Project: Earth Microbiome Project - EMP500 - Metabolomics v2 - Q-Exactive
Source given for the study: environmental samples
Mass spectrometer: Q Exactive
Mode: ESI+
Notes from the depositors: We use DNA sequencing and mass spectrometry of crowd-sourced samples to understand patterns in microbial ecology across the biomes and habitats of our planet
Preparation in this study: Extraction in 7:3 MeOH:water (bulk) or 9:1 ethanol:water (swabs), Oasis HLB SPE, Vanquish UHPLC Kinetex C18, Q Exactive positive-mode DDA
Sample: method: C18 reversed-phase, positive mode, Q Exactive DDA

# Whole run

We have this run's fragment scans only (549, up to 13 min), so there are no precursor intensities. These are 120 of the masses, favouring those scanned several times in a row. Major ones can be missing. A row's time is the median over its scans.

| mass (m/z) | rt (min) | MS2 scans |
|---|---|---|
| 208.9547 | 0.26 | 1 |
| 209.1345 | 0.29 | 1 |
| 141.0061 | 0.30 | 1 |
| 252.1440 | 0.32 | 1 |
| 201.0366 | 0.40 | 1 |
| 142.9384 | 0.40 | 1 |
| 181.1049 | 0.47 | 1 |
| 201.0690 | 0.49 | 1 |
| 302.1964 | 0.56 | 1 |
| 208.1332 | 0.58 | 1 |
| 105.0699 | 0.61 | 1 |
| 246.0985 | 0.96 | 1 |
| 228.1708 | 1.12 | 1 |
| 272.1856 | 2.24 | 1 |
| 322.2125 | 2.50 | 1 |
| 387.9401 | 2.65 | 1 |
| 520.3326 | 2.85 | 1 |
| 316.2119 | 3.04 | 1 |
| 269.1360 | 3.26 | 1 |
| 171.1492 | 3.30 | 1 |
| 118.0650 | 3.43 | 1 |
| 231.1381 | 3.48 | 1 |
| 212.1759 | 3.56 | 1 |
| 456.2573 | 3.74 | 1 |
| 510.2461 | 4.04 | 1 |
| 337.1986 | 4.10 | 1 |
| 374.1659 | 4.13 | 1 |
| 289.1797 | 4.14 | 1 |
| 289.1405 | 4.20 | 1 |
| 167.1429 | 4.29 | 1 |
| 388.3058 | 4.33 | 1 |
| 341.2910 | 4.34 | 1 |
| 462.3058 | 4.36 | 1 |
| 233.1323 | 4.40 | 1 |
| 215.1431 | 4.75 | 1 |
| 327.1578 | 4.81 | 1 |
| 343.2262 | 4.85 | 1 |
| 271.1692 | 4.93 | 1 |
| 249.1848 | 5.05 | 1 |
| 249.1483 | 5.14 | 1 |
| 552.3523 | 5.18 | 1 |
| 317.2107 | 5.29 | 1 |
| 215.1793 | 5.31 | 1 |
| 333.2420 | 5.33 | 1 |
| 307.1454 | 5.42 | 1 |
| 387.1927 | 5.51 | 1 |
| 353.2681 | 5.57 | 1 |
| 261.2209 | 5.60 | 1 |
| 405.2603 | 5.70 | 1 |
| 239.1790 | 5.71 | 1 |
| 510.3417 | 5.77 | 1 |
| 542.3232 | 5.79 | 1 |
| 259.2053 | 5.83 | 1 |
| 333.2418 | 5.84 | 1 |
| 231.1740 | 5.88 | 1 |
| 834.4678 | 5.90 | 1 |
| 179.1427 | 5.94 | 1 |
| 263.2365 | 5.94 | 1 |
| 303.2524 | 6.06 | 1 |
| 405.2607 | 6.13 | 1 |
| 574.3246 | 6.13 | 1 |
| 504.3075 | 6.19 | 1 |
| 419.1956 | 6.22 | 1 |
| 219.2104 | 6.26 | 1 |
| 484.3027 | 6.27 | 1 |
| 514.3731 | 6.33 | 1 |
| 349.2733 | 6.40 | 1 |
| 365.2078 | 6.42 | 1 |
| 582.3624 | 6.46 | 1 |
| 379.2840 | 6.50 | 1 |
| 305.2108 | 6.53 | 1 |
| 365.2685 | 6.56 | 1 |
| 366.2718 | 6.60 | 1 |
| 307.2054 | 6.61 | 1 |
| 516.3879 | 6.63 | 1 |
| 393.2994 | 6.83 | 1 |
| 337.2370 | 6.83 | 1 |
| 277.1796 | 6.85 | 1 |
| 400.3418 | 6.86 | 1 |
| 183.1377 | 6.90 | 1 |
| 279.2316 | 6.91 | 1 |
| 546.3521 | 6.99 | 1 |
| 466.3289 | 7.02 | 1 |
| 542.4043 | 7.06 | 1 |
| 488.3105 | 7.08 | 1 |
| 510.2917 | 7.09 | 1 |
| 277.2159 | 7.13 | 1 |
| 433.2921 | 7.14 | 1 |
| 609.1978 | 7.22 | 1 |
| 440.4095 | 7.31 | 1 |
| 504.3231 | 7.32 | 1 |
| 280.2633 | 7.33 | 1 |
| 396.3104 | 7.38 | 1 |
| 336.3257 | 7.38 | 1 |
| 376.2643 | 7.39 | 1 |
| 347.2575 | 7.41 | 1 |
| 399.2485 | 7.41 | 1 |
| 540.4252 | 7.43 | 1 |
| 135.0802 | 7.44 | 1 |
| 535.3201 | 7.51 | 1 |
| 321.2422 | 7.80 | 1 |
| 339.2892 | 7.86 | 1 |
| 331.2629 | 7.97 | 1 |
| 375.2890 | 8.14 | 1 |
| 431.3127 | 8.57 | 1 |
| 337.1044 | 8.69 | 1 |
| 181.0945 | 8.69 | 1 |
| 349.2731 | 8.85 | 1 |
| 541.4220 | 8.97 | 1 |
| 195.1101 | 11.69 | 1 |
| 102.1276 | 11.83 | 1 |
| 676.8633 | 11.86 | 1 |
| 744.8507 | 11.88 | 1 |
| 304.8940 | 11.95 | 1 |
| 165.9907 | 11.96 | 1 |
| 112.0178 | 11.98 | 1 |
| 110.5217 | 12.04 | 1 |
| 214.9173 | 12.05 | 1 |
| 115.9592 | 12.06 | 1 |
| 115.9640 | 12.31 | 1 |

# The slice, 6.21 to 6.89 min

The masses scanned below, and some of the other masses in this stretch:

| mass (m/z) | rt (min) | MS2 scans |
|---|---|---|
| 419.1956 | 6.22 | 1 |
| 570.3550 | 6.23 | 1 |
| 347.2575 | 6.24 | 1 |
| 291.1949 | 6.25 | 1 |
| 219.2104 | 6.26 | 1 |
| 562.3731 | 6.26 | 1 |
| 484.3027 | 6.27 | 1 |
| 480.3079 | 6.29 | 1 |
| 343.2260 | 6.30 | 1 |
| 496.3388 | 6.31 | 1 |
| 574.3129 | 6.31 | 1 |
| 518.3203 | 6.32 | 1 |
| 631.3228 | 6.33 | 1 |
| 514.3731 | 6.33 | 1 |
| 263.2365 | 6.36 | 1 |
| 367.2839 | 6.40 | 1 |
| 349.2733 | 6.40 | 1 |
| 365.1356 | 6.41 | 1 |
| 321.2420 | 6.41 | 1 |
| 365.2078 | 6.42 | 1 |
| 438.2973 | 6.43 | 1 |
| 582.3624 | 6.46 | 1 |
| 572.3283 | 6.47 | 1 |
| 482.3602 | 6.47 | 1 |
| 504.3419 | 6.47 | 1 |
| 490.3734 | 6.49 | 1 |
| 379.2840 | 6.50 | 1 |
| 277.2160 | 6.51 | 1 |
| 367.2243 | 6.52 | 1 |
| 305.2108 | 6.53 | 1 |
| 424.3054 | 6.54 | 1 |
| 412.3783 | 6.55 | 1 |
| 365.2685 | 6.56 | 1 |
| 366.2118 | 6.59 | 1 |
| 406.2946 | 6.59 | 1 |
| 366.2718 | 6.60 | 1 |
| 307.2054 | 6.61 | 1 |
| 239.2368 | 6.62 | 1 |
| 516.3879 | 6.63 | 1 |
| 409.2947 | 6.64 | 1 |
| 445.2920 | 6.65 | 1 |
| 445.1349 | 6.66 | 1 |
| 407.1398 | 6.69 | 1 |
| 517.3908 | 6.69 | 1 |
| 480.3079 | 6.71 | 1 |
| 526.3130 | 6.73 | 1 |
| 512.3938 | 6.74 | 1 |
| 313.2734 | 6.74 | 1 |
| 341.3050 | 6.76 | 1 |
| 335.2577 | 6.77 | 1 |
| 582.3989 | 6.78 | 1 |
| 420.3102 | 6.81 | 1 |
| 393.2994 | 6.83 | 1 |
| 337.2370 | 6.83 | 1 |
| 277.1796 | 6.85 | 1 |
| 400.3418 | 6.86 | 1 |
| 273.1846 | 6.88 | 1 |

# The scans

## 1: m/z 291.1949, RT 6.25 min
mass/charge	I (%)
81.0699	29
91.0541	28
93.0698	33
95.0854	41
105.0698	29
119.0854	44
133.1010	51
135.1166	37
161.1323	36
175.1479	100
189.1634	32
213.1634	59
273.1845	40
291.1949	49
Composition C18H27O3+; not identified further.
Fragment ions:
291.1949 = precursor
273.1845 = C18H25O2+ (H2O lost)
213.1634 = C16H21+ (C2H6O3 lost)
189.1634 = C14H21+
175.1479 = C13H19+
161.1323 = C12H17+
135.1166 = C10H15+
133.1010 = C10H13+
119.0854 = C9H11+
105.0698 = C8H9+
95.0854 = C7H11+
93.0698 = C7H9+
91.0541 = C7H7+
81.0699 = C6H9+

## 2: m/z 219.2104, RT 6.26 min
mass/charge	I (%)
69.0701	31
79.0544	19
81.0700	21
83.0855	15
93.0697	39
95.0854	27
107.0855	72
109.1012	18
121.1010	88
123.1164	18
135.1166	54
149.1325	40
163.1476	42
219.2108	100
Composition C16H27+; not identified further.
Fragment ions:
219.2108 = precursor
163.1476 = C12H19+ (C4H8 lost)
149.1325 = C11H17+ (C5H10 lost)
135.1166 = C10H15+ (C6H12 lost)
123.1164 = C9H15+ (C7H12 lost)
121.1010 = C9H13+ (C7H14 lost)
109.1012 = C8H13+
107.0855 = C8H11+
95.0854 = C7H11+
93.0697 = C7H9+
83.0855 = C6H11+
81.0700 = C6H9+
79.0544 = C6H7+
69.0701 = C5H9+

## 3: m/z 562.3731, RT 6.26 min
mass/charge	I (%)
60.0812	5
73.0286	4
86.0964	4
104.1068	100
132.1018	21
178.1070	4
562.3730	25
Tentative composition C32H52NO7+.
Fragment ions:
562.3730 = precursor
178.1070 = C7H16NO4+
132.1018 = C6H14NO2+
104.1068 = C5H14NO+
86.0964 = C5H12N+
73.0286 = C3H5O2+
60.0812 = C3H10N+

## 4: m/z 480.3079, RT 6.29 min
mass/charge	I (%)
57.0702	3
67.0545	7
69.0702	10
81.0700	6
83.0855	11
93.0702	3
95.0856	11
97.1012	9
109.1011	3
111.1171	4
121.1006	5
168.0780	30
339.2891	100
Fragments are those of a lysophosphatidylethanolamine. Mass fits LPE 18:1, C23H46NO7P, as [M+H]+.
Fragment ions:
339.2891 = C21H39O3+
168.0780 = C5H15NO3P+
121.1006 = C9H13+
111.1171 = C8H15+
97.1012 = C7H13+
95.0856 = C7H11+
83.0855 = C6H11+
81.0700 = C6H9+
69.0702 = C5H9+
67.0545 = C5H7+

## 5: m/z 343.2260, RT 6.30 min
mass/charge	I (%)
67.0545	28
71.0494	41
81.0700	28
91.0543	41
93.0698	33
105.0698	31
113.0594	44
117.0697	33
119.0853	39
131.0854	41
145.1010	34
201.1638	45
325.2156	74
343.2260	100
Composition C22H31O3+; not identified further.
Fragment ions:
343.2260 = precursor
325.2156 = C22H29O2+ (H2O lost)
201.1638 = C15H21+
145.1010 = C11H13+
131.0854 = C10H11+
119.0853 = C9H11+
117.0697 = C9H9+
113.0594 = C6H9O2+
105.0698 = C8H9+
93.0698 = C7H9+
91.0543 = C7H7+
81.0700 = C6H9+
71.0494 = C4H7O+
67.0545 = C5H7+

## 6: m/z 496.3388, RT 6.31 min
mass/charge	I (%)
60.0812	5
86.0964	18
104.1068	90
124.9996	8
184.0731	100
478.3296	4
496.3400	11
Fragments are those of a lysophosphatidylcholine. Mass fits LPC 16:0, C24H50NO7P, as [M+H]+.
Fragment ions:
496.3400 = precursor
478.3296 = C24H49NO6P+ (H2O lost)
184.0731 = C5H15NO4P+
124.9996 = C2H6O4P+
104.1068 = C5H14NO+
86.0964 = C5H12N+
60.0812 = C3H10N+

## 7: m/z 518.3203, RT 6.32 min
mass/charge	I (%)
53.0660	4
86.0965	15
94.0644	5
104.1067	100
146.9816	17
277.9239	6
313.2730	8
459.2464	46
Elutes with scan 6, and together they fit one molecule, C24H50NO7P, as [M+H]+ there and [M+Na]+ here. Lipid LPC 16:0 (C24H50NO7P, [M+Na]+), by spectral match. (lysophosphatidylcholine).
Fragment ions:
459.2464 = C21H41NaO7P+ (C3H9N lost)
313.2730 = C19H37O3+
146.9816 = C2H5NaO4P+
104.1067 = C5H14NO+
86.0965 = C5H12N+

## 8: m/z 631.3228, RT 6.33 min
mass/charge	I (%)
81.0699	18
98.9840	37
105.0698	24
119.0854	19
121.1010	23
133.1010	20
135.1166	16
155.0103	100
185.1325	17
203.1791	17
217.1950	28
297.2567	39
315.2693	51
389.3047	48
A weak lead: LPI 22:4, C31H53O12P, [M+H-H2O]+.
Fragment ions:
389.3047 = C25H41O3+
297.2567 = C22H33+
217.1950 = C16H25+
203.1791 = C15H23+
185.1325 = C14H17+
155.0103 = C3H8O5P+
135.1166 = C10H15+
133.1010 = C10H13+
121.1010 = C9H13+
119.0854 = C9H11+
105.0698 = C8H9+
98.9840 = H4O4P+
81.0699 = C6H9+

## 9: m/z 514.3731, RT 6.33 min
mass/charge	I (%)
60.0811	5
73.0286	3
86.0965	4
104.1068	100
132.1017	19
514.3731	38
Tentative composition C28H52NO7+. Likely class: Fatty Acyls.
Fragment ions:
514.3731 = precursor
132.1017 = C6H14NO2+
104.1068 = C5H14NO+
60.0811 = C3H10N+

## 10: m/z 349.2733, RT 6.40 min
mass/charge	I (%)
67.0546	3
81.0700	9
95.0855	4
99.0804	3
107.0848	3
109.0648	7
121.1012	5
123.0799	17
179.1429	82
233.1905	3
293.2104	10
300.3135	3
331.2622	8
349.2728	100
Composition C22H37O3+; not identified further.
Fragment ions:
349.2728 = precursor
331.2622 = C22H35O2+ (H2O lost)
293.2104 = C18H29O3+ (C4H8 lost)
179.1429 = C12H19O+
123.0799 = C8H11O+
121.1012 = C9H13+
109.0648 = C7H9O+
95.0855 = C7H11+
81.0700 = C6H9+

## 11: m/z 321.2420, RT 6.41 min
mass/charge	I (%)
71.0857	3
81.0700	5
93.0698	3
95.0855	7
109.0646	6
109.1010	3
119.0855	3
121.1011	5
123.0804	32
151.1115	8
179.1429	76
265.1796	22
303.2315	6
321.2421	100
Composition C20H33O3+; not identified further.
Fragment ions:
321.2421 = precursor
303.2315 = C20H31O2+ (H2O lost)
265.1796 = C16H25O3+ (C4H8 lost)
179.1429 = C12H19O+
151.1115 = C10H15O+
123.0804 = C8H11O+
121.1011 = C9H13+
119.0855 = C9H11+
109.0646 = C7H9O+
95.0855 = C7H11+
93.0698 = C7H9+
81.0700 = C6H9+

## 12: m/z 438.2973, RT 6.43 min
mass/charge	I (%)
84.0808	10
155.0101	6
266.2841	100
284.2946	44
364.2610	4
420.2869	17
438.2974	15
LPE O-16:1, C21H44NO6P, [M+H]+ (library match).
Fragment ions:
438.2974 = precursor
420.2869 = C21H43NO5P+ (H2O lost)
364.2610 = C18H39NO4P+ (C3H6O2 lost)
284.2946 = C18H38NO+
266.2841 = C18H36N+
155.0101 = C3H8O5P+
84.0808 = C5H10N+

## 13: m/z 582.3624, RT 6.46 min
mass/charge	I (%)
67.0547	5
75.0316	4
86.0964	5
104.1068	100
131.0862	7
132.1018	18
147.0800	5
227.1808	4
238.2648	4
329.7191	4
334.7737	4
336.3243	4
Tentative composition C31H52NO9+.
Fragment ions:
147.0800 = C10H11O+
132.1018 = C6H14NO2+
131.0862 = C10H11+
104.1068 = C5H14NO+
86.0964 = C5H12N+
67.0547 = C5H7+

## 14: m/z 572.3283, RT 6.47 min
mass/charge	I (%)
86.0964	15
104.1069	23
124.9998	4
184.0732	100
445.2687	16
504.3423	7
Small ions: 104.1069 C5H14NO+, 86.0964 C5H12N+.

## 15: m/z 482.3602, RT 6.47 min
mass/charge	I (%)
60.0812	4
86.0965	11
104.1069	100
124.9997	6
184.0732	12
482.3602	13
LPC O-16:0, C24H52NO6P, [M+H]+ (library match). The spectrum gives chain length, not branching or attachment site. (ether lysophosphatidylcholine).
Fragment ions:
482.3602 = precursor
184.0732 = C5H15NO4P+
124.9997 = C2H6O4P+
104.1069 = C5H14NO+
86.0965 = C5H12N+
60.0812 = C3H10N+

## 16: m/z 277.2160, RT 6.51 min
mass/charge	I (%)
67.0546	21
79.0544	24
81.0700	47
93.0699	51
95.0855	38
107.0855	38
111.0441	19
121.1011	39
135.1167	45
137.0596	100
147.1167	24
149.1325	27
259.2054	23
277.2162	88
Composition C18H29O2+; not identified further. Likely class: Fatty Acyls.
Fragment ions:
277.2162 = precursor
259.2054 = C18H27O+ (H2O lost)
149.1325 = C11H17+
147.1167 = C11H15+
137.0596 = C8H9O2+
135.1167 = C10H15+
121.1011 = C9H13+
111.0441 = C6H7O2+
107.0855 = C8H11+
95.0855 = C7H11+
93.0699 = C7H9+
81.0700 = C6H9+
79.0544 = C6H7+
67.0546 = C5H7+

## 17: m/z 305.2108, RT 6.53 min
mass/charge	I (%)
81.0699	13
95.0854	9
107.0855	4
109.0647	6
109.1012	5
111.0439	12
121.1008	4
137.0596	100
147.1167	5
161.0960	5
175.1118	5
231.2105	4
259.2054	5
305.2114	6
Composition C19H29O3+; not identified further.
Fragment ions:
305.2114 = precursor
259.2054 = C18H27O+ (CH2O2 lost)
231.2105 = C17H27+ (C2H2O3 lost)
175.1118 = C12H15O+
161.0960 = C11H13O+
147.1167 = C11H15+
137.0596 = C8H9O2+
111.0439 = C6H7O2+
109.1012 = C8H13+
109.0647 = C7H9O+
95.0854 = C7H11+
81.0699 = C6H9+

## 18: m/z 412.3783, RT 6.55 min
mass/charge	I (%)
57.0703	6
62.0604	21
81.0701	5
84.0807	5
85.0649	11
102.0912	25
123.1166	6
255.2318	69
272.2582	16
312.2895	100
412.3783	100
Ion C25H50NO3+, likely [M+H]+ of C25H49NO3; structure open. Likely class: Fatty Acyls.
Chance of each structure for C25H49NO3 [M+H]+:
CCCCCCCCCCCCCC(=O)OCCN1C(C)(C)CC(O)CC1(C)C (in silico) (0.18)
not listed (0.82)
Fragment ions:
412.3783 = precursor
312.2895 = C19H38NO2+
272.2582 = C16H34NO2+
255.2318 = C16H31O2+
123.1166 = C9H15+
102.0912 = C5H12NO+
85.0649 = C5H9O+
84.0807 = C5H10N+
81.0701 = C6H9+
62.0604 = C2H8NO+
57.0703 = C4H9+

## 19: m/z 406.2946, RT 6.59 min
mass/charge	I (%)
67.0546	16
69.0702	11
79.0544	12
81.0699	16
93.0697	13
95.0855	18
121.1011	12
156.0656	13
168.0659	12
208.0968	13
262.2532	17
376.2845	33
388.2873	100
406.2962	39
Composition C24H40NO4+; not identified further.
Fragment ions:
406.2962 = precursor
376.2845 = C23H38NO3+ (CH2O lost)
262.2532 = C18H32N+
208.0968 = C11H14NO3+
168.0659 = C8H10NO3+
156.0656 = C7H10NO3+
121.1011 = C9H13+
95.0855 = C7H11+
93.0697 = C7H9+
81.0699 = C6H9+
79.0544 = C6H7+
69.0702 = C5H9+
67.0546 = C5H7+

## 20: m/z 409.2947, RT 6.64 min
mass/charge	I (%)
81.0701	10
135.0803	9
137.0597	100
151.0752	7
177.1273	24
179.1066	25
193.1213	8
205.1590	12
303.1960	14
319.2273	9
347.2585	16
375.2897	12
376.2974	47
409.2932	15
Ion C24H41O5+, likely [M+H]+ of C24H40O5; structure open.
Fragment ions:
409.2932 = precursor
347.2585 = C22H35O3+ (C2H6O2 lost)
319.2273 = C20H31O3+ (C4H10O2 lost)
205.1590 = C14H21O+
193.1213 = C12H17O2+
179.1066 = C11H15O2+
177.1273 = C12H17O+
151.0752 = C9H11O2+
137.0597 = C8H9O2+
135.0803 = C9H11O+
81.0701 = C6H9+

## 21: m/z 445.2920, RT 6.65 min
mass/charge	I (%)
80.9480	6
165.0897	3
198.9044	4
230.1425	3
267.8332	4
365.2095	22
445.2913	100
[M+K]+ of C22H46O6; a weak lead is Laureth-5, CCCCCCCCCCCCOCCOCCOCCOCCOCCO or something close to it. Likely class: Organooxygen compounds. This ion alone may not settle the call.
Fragment ions:
445.2913 = precursor
365.2095 = C19H34KO4+

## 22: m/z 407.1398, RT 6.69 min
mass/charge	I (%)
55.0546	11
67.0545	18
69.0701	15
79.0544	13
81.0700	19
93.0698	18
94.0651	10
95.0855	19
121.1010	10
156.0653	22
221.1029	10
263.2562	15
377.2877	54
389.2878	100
Small ions: 156.0653 C7H10NO3+, 121.1010 C9H13+, 95.0855 C7H11+, 94.0651 C6H8N+, 93.0698 C7H9+, 81.0700 C6H9+, 79.0544 C6H7+, 69.0701 C5H9+, 67.0545 C5H7+, 55.0546 C4H7+.

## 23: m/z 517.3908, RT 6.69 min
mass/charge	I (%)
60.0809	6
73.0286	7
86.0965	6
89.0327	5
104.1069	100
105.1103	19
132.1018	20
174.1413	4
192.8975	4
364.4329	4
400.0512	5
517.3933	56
Small ions: 132.1018 C6H14NO2+, 104.1069 C5H14NO+, 86.0965 C5H12N+, 73.0286 C3H5O2+, 60.0809 C3H10N+.

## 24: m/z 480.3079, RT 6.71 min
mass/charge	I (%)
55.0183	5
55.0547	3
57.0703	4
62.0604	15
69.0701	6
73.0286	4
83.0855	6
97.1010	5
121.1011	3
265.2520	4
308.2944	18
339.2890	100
Level 3: LPE 18:1 | C23H46NO7P | [M+H]+. Double-bond position and branching are not determined.
Fragment ions:
339.2890 = C21H39O3+
308.2944 = C20H38NO+
265.2520 = C18H33O+
97.1010 = C7H13+
83.0855 = C6H11+
69.0701 = C5H9+
62.0604 = C2H8NO+
57.0703 = C4H9+
55.0183 = C3H3O+

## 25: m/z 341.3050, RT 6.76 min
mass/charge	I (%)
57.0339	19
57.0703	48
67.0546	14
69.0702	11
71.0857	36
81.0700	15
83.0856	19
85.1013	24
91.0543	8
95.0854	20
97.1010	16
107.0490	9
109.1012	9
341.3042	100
Composition C21H41O3+; not identified further.
Fragment ions:
341.3042 = precursor
109.1012 = C8H13+
107.0490 = C7H7O+
97.1010 = C7H13+
95.0854 = C7H11+
91.0543 = C7H7+
85.1013 = C6H13+
83.0856 = C6H11+
81.0700 = C6H9+
71.0857 = C5H11+
69.0702 = C5H9+
67.0546 = C5H7+
57.0703 = C4H9+
57.0339 = C3H5O+

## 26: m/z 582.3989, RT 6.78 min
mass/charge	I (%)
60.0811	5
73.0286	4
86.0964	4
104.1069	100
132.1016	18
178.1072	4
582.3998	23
Candidate ion formulas, none certain: C32H56NO8+, score 0.76. Assuming C32H56NO8+: peaks explained: 132.1016 C6H14NO2+, 104.1069 C5H14NO+, 86.0964 C5H12N+, 60.0811 C3H10N+.

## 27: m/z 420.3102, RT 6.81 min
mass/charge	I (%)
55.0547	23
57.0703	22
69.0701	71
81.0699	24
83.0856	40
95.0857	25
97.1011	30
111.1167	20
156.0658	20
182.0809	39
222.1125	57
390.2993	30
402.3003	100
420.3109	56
Composition C25H42NO4+; not identified further.
Fragment ions:
420.3109 = precursor
402.3003 = C25H40NO3+ (H2O lost)
390.2993 = C24H40NO3+ (CH2O lost)
222.1125 = C12H16NO3+
182.0809 = C9H12NO3+
156.0658 = C7H10NO3+
111.1167 = C8H15+
97.1011 = C7H13+
95.0857 = C7H11+
83.0856 = C6H11+
81.0699 = C6H9+
69.0701 = C5H9+
57.0703 = C4H9+
55.0547 = C4H7+

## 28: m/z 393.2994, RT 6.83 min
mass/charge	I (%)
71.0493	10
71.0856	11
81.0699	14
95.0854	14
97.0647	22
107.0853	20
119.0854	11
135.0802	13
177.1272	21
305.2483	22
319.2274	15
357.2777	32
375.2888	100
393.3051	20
Composition C24H41O4+; not identified further.
Fragment ions:
375.2888 = C24H39O3+ (H2O lost)
357.2777 = C24H37O2+ (2 H2O lost)
319.2274 = C20H31O3+ (C4H10O lost)
177.1272 = C12H17O+
135.0802 = C9H11O+
119.0854 = C9H11+
107.0853 = C8H11+
97.0647 = C6H9O+
95.0854 = C7H11+
81.0699 = C6H9+
71.0856 = C5H11+
71.0493 = C4H7O+

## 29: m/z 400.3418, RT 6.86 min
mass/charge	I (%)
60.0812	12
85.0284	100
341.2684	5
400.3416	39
Composition C23H46NO4+; not identified further.
Fragment ions:
400.3416 = precursor
341.2684 = C20H37O4+ (C3H9N lost)
85.0284 = C4H5O2+
60.0812 = C3H10N+

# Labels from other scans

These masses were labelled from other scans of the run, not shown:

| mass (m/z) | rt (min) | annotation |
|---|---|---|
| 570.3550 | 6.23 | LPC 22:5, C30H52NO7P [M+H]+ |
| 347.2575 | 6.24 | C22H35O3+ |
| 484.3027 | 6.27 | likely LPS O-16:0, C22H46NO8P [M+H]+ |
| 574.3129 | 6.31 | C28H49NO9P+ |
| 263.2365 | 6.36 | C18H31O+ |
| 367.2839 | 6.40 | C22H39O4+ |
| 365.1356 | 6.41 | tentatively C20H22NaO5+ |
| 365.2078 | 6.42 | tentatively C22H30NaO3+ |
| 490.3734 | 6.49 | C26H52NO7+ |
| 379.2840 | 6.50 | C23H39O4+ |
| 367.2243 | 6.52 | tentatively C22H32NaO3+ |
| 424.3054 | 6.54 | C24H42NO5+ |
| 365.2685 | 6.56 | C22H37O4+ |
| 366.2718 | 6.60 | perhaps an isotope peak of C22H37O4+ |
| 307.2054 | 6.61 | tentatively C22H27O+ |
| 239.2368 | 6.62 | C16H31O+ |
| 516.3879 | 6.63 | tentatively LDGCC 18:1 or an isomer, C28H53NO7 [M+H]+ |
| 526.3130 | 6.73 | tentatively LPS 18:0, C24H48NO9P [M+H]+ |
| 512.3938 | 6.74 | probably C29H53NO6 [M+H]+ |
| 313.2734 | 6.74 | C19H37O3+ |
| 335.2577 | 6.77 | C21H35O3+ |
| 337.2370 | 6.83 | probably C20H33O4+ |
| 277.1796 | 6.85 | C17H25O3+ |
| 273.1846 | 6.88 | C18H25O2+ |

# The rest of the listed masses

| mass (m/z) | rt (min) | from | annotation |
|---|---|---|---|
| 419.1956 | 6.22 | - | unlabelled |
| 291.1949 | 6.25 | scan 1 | C18H27O3+ |
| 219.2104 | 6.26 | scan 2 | C16H27+ |
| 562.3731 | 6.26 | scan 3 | tentatively C32H52NO7+ |
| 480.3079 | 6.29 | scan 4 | LPE 18:1, C23H46NO7P [M+H]+ |
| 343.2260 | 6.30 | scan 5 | C22H31O3+ |
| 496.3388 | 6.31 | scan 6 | LPC 16:0, C24H50NO7P [M+H]+ |
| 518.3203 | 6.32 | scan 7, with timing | probably [M+Na]+ of the molecule that gives 496.3388 (LPC 16:0) |
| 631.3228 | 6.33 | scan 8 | tentatively LPI 22:4, C31H53O12P [M+H-H2O]+ |
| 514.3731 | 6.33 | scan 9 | tentatively C28H52NO7+ |
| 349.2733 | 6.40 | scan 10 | C22H37O3+ |
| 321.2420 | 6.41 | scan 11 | C20H33O3+ |
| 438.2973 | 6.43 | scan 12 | putatively LPE O-16:1, C21H44NO6P [M+H]+ |
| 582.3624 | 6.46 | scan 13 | tentatively C31H52NO9+ |
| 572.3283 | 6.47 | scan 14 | unlabelled |
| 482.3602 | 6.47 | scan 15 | putatively LPC O-16:0, C24H52NO6P [M+H]+ |
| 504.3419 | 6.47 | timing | probably [M+Na]+ of the molecule that gives 482.3602 (putatively LPC O-16:0) |
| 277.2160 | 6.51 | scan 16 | C18H29O2+ |
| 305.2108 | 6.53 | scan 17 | C19H29O3+ |
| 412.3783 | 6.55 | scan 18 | probably C25H49NO3 [M+H]+ |
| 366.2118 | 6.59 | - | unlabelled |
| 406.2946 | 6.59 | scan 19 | C24H40NO4+ |
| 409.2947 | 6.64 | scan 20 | probably C24H40O5 [M+H]+ |
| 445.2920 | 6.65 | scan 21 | tentatively Laureth-5 or an isomer, C22H46O6 [M+K]+, usually a lab contaminant |
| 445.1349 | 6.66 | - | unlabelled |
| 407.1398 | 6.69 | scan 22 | unlabelled |
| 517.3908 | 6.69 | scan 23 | unlabelled |
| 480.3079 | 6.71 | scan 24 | LPE 18:1, C23H46NO7P [M+H]+ |
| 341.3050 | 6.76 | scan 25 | C21H41O3+ |
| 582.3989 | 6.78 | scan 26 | unlabelled |
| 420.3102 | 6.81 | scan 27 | C25H42NO4+ |
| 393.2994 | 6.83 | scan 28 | C24H41O4+ |
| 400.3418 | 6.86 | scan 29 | C23H46NO4+ |

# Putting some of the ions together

- At 6.31 min, 2 masses probably come from one molecule, LPC 16:0 (C24H50NO7P): 496.3388 [M+H]+ and 518.3203 [M+Na]+.
- At 6.47 min, 2 masses probably come from one molecule, putatively LPC O-16:0 (C24H52NO6P): 482.3602 [M+H]+ and 504.3419 [M+Na]+.